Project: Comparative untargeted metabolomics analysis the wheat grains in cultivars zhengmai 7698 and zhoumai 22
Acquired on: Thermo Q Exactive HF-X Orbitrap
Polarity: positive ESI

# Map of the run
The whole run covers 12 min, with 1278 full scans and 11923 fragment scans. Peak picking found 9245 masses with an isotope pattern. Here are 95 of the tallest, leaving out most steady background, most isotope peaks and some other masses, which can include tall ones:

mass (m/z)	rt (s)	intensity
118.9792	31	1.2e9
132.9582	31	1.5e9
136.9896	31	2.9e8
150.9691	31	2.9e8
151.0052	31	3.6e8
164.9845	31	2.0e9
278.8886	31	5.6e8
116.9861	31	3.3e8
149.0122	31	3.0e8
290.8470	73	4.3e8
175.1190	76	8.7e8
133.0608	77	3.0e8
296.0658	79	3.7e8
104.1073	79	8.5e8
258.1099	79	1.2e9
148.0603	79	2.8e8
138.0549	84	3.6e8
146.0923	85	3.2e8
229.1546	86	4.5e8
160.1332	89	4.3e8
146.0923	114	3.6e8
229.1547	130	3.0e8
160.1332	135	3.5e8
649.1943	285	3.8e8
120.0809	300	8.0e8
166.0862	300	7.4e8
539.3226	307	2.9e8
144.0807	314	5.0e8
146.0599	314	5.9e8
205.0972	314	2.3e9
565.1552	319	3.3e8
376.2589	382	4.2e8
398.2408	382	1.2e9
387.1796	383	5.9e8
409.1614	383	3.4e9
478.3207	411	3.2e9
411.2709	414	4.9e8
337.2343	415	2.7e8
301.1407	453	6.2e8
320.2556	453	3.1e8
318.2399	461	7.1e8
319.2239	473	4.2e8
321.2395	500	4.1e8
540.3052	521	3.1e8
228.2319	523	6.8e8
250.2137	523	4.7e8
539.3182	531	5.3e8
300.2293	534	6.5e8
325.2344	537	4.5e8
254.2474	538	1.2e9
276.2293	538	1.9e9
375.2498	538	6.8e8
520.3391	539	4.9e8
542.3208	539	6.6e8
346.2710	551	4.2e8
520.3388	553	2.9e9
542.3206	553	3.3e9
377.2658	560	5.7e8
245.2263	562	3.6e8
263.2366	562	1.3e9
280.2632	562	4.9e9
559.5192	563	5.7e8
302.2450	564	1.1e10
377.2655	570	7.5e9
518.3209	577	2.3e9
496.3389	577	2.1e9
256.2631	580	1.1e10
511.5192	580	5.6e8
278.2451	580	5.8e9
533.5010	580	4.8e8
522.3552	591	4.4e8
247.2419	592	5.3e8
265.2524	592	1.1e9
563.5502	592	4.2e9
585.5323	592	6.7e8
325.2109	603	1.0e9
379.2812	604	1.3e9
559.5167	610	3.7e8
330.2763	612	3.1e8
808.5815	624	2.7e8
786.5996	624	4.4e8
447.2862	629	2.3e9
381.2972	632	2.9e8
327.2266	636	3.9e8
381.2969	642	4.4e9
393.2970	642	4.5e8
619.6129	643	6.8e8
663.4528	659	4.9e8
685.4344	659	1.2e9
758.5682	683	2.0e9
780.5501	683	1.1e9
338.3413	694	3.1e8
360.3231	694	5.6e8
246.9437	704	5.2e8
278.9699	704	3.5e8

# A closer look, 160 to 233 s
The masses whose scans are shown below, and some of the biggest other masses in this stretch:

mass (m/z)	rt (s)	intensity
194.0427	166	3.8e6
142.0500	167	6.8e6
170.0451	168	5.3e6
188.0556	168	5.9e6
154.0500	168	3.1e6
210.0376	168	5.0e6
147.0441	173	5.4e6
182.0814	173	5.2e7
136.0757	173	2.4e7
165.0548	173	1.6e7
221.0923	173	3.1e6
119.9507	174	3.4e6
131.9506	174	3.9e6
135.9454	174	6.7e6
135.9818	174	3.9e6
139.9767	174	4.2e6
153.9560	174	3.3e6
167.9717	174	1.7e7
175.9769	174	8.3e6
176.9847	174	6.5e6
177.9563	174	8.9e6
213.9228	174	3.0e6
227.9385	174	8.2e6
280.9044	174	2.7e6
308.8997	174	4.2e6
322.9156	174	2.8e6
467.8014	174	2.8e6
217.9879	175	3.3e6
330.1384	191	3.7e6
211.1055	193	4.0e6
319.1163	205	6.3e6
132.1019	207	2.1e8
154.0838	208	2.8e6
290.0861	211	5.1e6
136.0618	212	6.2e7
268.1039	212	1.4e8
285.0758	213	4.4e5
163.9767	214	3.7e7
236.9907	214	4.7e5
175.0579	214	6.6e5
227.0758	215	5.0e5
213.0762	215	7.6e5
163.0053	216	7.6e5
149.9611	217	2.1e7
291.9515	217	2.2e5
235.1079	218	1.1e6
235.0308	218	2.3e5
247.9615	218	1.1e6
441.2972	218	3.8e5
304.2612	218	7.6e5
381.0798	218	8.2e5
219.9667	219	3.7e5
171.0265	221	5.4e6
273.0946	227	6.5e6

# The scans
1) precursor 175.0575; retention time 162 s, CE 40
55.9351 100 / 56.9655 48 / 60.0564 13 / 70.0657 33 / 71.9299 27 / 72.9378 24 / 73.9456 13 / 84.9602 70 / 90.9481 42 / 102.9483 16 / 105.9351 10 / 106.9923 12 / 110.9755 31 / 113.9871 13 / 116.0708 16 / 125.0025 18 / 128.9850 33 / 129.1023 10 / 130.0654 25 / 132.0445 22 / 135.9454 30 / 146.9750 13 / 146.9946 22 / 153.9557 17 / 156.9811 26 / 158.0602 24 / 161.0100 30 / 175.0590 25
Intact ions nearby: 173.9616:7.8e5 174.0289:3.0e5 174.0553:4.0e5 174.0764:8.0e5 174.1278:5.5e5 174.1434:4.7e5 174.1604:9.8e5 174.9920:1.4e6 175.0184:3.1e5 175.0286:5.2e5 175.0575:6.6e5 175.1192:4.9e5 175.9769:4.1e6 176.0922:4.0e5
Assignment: No confident formula. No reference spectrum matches. The spectrum may be mixed.

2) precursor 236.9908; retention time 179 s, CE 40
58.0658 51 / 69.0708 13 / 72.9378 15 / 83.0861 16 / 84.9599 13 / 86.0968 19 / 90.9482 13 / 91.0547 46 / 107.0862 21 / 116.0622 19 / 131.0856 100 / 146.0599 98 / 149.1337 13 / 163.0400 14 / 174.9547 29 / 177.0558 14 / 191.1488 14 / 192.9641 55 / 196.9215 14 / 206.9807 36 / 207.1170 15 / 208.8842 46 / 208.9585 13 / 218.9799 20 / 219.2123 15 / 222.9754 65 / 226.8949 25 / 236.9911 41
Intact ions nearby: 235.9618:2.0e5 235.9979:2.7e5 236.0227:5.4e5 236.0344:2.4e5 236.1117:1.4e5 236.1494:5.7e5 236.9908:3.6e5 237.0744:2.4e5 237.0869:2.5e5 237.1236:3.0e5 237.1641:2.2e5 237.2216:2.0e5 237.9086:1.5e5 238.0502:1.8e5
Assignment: Precursor loses CH2O to 206.9807. No confident formula. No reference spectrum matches. The spectrum may be mixed.

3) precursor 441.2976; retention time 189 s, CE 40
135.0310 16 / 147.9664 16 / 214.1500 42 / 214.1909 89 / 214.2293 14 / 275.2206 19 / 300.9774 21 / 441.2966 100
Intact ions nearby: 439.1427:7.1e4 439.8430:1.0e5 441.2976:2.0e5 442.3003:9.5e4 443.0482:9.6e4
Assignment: Best ion formula, uncertain: C26H42NaO4+. This ion alone may not settle the call.

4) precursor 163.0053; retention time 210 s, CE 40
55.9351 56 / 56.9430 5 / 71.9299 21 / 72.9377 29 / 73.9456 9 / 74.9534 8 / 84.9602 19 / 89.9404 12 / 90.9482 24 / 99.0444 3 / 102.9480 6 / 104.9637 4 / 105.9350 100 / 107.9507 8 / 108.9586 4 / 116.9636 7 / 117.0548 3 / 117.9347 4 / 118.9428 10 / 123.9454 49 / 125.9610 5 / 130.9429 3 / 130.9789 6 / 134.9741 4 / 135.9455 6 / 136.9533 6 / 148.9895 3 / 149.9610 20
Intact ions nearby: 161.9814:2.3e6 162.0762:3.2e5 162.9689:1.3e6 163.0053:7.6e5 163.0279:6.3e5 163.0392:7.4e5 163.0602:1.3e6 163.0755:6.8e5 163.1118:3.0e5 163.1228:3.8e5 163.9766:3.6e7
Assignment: Likely inorganic or metal-containing ion. The spectrum may be mixed.

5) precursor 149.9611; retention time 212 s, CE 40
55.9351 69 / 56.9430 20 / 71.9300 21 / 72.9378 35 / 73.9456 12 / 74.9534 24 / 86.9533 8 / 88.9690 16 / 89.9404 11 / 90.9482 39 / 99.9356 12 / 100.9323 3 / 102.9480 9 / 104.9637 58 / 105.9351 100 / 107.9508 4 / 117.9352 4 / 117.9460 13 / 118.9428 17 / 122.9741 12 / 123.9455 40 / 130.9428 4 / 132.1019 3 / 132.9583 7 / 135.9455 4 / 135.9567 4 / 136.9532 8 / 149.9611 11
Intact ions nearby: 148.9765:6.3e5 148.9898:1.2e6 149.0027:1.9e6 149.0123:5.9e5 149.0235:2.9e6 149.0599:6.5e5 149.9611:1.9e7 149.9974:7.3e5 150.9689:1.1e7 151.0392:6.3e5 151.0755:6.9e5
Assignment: Likely inorganic or metal-containing ion.

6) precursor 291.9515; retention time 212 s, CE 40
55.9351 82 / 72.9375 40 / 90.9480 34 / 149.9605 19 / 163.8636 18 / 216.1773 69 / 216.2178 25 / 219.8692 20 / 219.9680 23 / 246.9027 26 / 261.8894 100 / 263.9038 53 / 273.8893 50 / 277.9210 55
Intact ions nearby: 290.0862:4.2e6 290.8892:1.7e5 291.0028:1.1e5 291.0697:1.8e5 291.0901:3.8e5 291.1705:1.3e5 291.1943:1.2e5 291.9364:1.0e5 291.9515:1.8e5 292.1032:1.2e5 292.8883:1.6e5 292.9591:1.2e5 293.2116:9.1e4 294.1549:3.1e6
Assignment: Likely inorganic or metal-containing ion. The spectrum may be mixed.

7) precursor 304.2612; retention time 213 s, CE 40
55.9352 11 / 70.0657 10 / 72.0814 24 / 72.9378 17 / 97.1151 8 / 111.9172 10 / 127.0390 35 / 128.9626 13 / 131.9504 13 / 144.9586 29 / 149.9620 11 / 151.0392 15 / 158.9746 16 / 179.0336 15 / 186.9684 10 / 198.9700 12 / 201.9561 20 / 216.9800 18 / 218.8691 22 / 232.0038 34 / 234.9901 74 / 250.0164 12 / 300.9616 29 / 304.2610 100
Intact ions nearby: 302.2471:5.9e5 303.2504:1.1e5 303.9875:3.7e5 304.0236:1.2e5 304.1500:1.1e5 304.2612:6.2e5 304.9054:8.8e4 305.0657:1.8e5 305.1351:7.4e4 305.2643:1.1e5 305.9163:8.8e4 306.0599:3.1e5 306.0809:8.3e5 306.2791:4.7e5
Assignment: Composition C18H35NNaO+; not identified further. This ion alone may not settle the call. Some main peaks are unassigned, so the spectrum may be mixed. The spectrum may be mixed.

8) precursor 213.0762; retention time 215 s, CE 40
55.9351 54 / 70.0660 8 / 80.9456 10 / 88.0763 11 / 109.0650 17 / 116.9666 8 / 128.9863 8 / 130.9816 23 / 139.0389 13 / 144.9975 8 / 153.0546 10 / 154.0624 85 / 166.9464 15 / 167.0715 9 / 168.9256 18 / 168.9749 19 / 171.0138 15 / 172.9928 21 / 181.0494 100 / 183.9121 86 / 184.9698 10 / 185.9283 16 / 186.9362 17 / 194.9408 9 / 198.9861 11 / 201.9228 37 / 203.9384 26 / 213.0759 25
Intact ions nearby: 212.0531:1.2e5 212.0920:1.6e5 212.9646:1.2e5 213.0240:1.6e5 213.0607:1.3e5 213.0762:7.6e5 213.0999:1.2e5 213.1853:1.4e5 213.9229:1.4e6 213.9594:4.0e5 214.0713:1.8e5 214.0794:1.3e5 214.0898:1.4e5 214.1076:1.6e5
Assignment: [M+H]+ of C10H12O5; best candidate, uncertain: Methyl syringate, COC(=O)c1cc(OC)c(O)c(OC)c1. Some main peaks are unassigned, so the spectrum may be mixed. The spectrum may be mixed.

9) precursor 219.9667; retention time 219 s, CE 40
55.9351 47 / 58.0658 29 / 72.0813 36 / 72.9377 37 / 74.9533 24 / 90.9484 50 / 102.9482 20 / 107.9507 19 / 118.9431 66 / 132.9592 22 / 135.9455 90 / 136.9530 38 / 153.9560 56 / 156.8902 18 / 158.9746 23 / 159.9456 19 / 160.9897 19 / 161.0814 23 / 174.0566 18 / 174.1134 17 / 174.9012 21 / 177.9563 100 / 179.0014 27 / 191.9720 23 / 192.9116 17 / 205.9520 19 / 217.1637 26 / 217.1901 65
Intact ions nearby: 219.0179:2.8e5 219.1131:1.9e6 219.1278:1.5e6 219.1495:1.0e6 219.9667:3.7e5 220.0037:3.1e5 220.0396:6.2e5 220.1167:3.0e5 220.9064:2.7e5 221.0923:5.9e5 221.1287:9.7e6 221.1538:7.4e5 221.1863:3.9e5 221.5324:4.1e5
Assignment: Likely inorganic or metal-containing ion. The spectrum may be mixed.

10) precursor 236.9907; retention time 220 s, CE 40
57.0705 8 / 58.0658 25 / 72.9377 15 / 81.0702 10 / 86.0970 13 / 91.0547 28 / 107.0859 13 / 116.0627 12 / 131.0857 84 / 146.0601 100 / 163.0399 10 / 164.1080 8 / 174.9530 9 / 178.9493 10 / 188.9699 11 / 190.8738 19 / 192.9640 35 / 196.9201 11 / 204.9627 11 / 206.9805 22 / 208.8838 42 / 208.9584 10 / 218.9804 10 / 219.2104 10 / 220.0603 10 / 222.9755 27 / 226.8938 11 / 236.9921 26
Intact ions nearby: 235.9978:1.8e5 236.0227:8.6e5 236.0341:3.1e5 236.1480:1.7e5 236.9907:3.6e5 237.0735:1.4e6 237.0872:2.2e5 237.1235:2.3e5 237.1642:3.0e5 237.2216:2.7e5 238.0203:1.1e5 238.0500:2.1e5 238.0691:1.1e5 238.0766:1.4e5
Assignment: No confident formula. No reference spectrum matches. The spectrum may be mixed.

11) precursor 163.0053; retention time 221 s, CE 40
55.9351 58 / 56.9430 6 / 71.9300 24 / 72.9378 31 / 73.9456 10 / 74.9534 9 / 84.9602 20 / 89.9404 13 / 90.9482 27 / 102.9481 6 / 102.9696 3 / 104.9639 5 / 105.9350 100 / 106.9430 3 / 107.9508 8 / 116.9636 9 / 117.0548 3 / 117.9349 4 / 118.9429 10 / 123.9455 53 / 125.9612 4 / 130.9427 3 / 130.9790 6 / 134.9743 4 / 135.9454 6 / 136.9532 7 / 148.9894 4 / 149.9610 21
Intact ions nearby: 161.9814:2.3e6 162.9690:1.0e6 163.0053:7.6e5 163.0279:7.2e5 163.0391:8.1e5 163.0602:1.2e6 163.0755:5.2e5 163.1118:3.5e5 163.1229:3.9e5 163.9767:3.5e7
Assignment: Likely inorganic or metal-containing ion. The spectrum may be mixed.

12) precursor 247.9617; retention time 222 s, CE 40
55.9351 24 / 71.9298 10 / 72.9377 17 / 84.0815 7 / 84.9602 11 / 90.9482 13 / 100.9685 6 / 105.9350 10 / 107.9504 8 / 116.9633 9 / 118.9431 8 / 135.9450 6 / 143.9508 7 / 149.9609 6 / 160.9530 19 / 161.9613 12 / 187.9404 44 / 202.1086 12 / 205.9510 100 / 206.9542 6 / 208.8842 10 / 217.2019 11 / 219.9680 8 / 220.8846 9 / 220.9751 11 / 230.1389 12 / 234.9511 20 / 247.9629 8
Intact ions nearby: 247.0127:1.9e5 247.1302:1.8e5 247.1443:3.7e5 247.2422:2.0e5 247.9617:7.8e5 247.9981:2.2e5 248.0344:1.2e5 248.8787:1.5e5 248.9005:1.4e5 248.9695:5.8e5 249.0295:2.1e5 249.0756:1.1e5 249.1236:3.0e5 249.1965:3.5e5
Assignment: Likely inorganic or metal-containing ion.

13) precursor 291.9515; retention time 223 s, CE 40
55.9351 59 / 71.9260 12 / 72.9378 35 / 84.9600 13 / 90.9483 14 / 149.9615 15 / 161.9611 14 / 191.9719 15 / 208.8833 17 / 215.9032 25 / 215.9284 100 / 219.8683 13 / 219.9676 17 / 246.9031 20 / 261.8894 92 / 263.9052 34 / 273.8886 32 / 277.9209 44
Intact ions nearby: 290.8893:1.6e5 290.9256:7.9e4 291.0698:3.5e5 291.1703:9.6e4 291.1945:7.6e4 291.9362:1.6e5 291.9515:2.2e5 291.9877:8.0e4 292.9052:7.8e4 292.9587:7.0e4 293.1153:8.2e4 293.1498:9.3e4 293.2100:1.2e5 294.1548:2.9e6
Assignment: Likely inorganic or metal-containing ion. The spectrum may be mixed.

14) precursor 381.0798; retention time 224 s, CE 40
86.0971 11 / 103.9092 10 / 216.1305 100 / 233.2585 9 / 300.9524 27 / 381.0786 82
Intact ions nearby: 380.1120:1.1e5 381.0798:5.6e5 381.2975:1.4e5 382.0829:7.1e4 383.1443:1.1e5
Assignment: Likely inorganic or metal-containing ion. This scan alone may not settle the call.

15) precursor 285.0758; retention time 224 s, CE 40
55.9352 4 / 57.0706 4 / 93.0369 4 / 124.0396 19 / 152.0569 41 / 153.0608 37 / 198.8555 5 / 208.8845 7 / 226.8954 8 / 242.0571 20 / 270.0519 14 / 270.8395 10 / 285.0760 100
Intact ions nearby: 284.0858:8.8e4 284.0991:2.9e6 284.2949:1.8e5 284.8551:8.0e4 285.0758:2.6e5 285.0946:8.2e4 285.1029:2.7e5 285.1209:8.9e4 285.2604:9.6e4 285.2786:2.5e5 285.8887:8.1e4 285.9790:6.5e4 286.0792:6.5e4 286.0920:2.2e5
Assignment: Composition C16H13O5+; not identified further. This scan alone may not settle the call. The spectrum may be mixed.

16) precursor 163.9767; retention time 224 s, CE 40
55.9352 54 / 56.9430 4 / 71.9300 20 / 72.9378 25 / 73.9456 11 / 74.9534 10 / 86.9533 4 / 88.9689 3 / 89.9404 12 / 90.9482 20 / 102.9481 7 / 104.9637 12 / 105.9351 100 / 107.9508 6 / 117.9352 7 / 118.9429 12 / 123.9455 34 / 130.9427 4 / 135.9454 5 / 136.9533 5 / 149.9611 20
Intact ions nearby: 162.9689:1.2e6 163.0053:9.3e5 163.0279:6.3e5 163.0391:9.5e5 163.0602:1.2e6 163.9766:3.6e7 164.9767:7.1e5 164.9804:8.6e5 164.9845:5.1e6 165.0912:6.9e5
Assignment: Likely inorganic or metal-containing ion.

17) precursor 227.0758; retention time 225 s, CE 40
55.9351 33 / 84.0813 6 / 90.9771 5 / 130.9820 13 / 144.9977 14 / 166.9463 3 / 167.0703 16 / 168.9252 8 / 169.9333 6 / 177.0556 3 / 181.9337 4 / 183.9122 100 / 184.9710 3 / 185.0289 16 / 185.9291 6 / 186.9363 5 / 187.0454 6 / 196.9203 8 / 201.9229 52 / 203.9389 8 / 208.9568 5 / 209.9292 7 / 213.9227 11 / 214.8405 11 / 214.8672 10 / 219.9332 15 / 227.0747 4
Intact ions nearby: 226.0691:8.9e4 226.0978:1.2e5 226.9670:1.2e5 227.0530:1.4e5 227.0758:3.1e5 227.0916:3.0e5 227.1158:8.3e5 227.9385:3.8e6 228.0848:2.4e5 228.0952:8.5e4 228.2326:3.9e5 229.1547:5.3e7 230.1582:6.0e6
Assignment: No confident formula. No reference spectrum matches. The spectrum may be mixed.

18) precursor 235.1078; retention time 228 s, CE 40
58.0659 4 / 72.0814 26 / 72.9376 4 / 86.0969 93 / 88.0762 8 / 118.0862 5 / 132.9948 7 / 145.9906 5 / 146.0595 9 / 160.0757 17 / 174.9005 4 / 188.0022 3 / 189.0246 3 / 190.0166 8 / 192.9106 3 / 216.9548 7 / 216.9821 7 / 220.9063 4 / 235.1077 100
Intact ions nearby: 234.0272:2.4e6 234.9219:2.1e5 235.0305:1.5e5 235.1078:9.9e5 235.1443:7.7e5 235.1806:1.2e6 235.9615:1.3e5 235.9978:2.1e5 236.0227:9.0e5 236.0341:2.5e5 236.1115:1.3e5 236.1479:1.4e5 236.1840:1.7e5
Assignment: Likely formula C12H14N2O3 ([M+H]+, ion C12H15N2O3+). The spectrum may be mixed.

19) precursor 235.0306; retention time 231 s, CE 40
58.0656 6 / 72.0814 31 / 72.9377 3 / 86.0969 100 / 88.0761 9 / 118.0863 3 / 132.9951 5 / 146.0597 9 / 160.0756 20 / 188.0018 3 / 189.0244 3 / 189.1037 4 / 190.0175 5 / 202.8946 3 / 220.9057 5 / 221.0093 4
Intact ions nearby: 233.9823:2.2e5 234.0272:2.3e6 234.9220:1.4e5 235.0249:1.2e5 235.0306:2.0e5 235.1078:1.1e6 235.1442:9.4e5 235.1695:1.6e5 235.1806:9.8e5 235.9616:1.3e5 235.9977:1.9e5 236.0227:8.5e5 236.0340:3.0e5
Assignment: No confident formula. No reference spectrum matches. The spectrum may be mixed.

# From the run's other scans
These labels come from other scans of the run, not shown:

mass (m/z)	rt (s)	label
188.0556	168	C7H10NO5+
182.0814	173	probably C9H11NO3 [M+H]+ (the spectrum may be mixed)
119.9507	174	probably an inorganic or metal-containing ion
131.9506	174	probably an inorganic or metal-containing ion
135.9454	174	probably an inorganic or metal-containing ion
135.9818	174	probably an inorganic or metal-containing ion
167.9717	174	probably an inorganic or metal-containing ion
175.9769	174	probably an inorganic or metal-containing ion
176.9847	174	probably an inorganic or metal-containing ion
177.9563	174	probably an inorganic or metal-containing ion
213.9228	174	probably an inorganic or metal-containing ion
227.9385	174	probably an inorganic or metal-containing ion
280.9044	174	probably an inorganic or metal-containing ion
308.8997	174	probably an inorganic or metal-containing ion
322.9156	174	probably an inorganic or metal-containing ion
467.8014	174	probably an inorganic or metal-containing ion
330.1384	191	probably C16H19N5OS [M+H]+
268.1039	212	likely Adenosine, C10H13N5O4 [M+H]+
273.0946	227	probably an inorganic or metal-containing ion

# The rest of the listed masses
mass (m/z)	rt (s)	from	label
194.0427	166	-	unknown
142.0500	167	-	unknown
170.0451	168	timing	probably [M+H-H2O]+ of the molecule that gives 188.0556 (C7H9NO5)
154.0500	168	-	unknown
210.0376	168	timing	probably [M+Na]+ of the molecule that gives 188.0556 (C7H9NO5)
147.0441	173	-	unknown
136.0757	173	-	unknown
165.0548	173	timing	probably [M+H-NH3]+ of the molecule that gives 182.0814 (C9H11NO3)
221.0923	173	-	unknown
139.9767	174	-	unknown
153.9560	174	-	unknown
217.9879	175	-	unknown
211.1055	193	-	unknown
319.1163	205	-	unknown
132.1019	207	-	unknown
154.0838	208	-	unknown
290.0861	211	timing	probably [M+Na]+ of the molecule that gives 268.1039 (likely Adenosine)
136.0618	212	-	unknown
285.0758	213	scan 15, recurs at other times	probably C16H13O5+ (the spectrum may be mixed) (perhaps background, or a peak's tail)
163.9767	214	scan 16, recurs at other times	probably an inorganic or metal-containing ion (perhaps background, or a peak's tail)
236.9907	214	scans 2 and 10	unknown
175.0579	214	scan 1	unknown
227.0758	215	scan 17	unknown
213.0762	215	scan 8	tentatively Methyl syringate, C10H12O5 [M+H]+ (the spectrum may be mixed)
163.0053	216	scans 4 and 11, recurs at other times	probably an inorganic or metal-containing ion (perhaps background, or a peak's tail)
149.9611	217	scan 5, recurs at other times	probably an inorganic or metal-containing ion (perhaps background, or a peak's tail)
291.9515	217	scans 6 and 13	probably an inorganic or metal-containing ion
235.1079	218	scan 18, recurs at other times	probably C12H14N2O3 [M+H]+ (the spectrum may be mixed) (perhaps background, or a peak's tail)
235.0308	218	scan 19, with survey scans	probably an isotope peak of 234.0273
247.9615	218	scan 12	probably an inorganic or metal-containing ion
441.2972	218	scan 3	tentatively C26H42NaO4+
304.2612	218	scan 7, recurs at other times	probably C18H35NNaO+ (the spectrum may be mixed) (perhaps background, or a peak's tail)
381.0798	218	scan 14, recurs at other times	probably an inorganic or metal-containing ion (perhaps background, or a peak's tail)
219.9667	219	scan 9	probably an inorganic or metal-containing ion
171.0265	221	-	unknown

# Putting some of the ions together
- At 168 s, 3 masses probably come from one molecule, C7H9NO5: 188.0556 [M+H]+, 210.0376 [M+Na]+ and 170.0451 [M+H-H2O]+.
- At 173 s, 2 masses probably come from one molecule, C9H11NO3: 182.0814 [M+H]+ and 165.0548 [M+H-NH3]+.
- At 212 s, 2 masses probably come from one molecule, likely Adenosine (C10H13N5O4): 268.1039 [M+H]+ and 290.0861 [M+Na]+.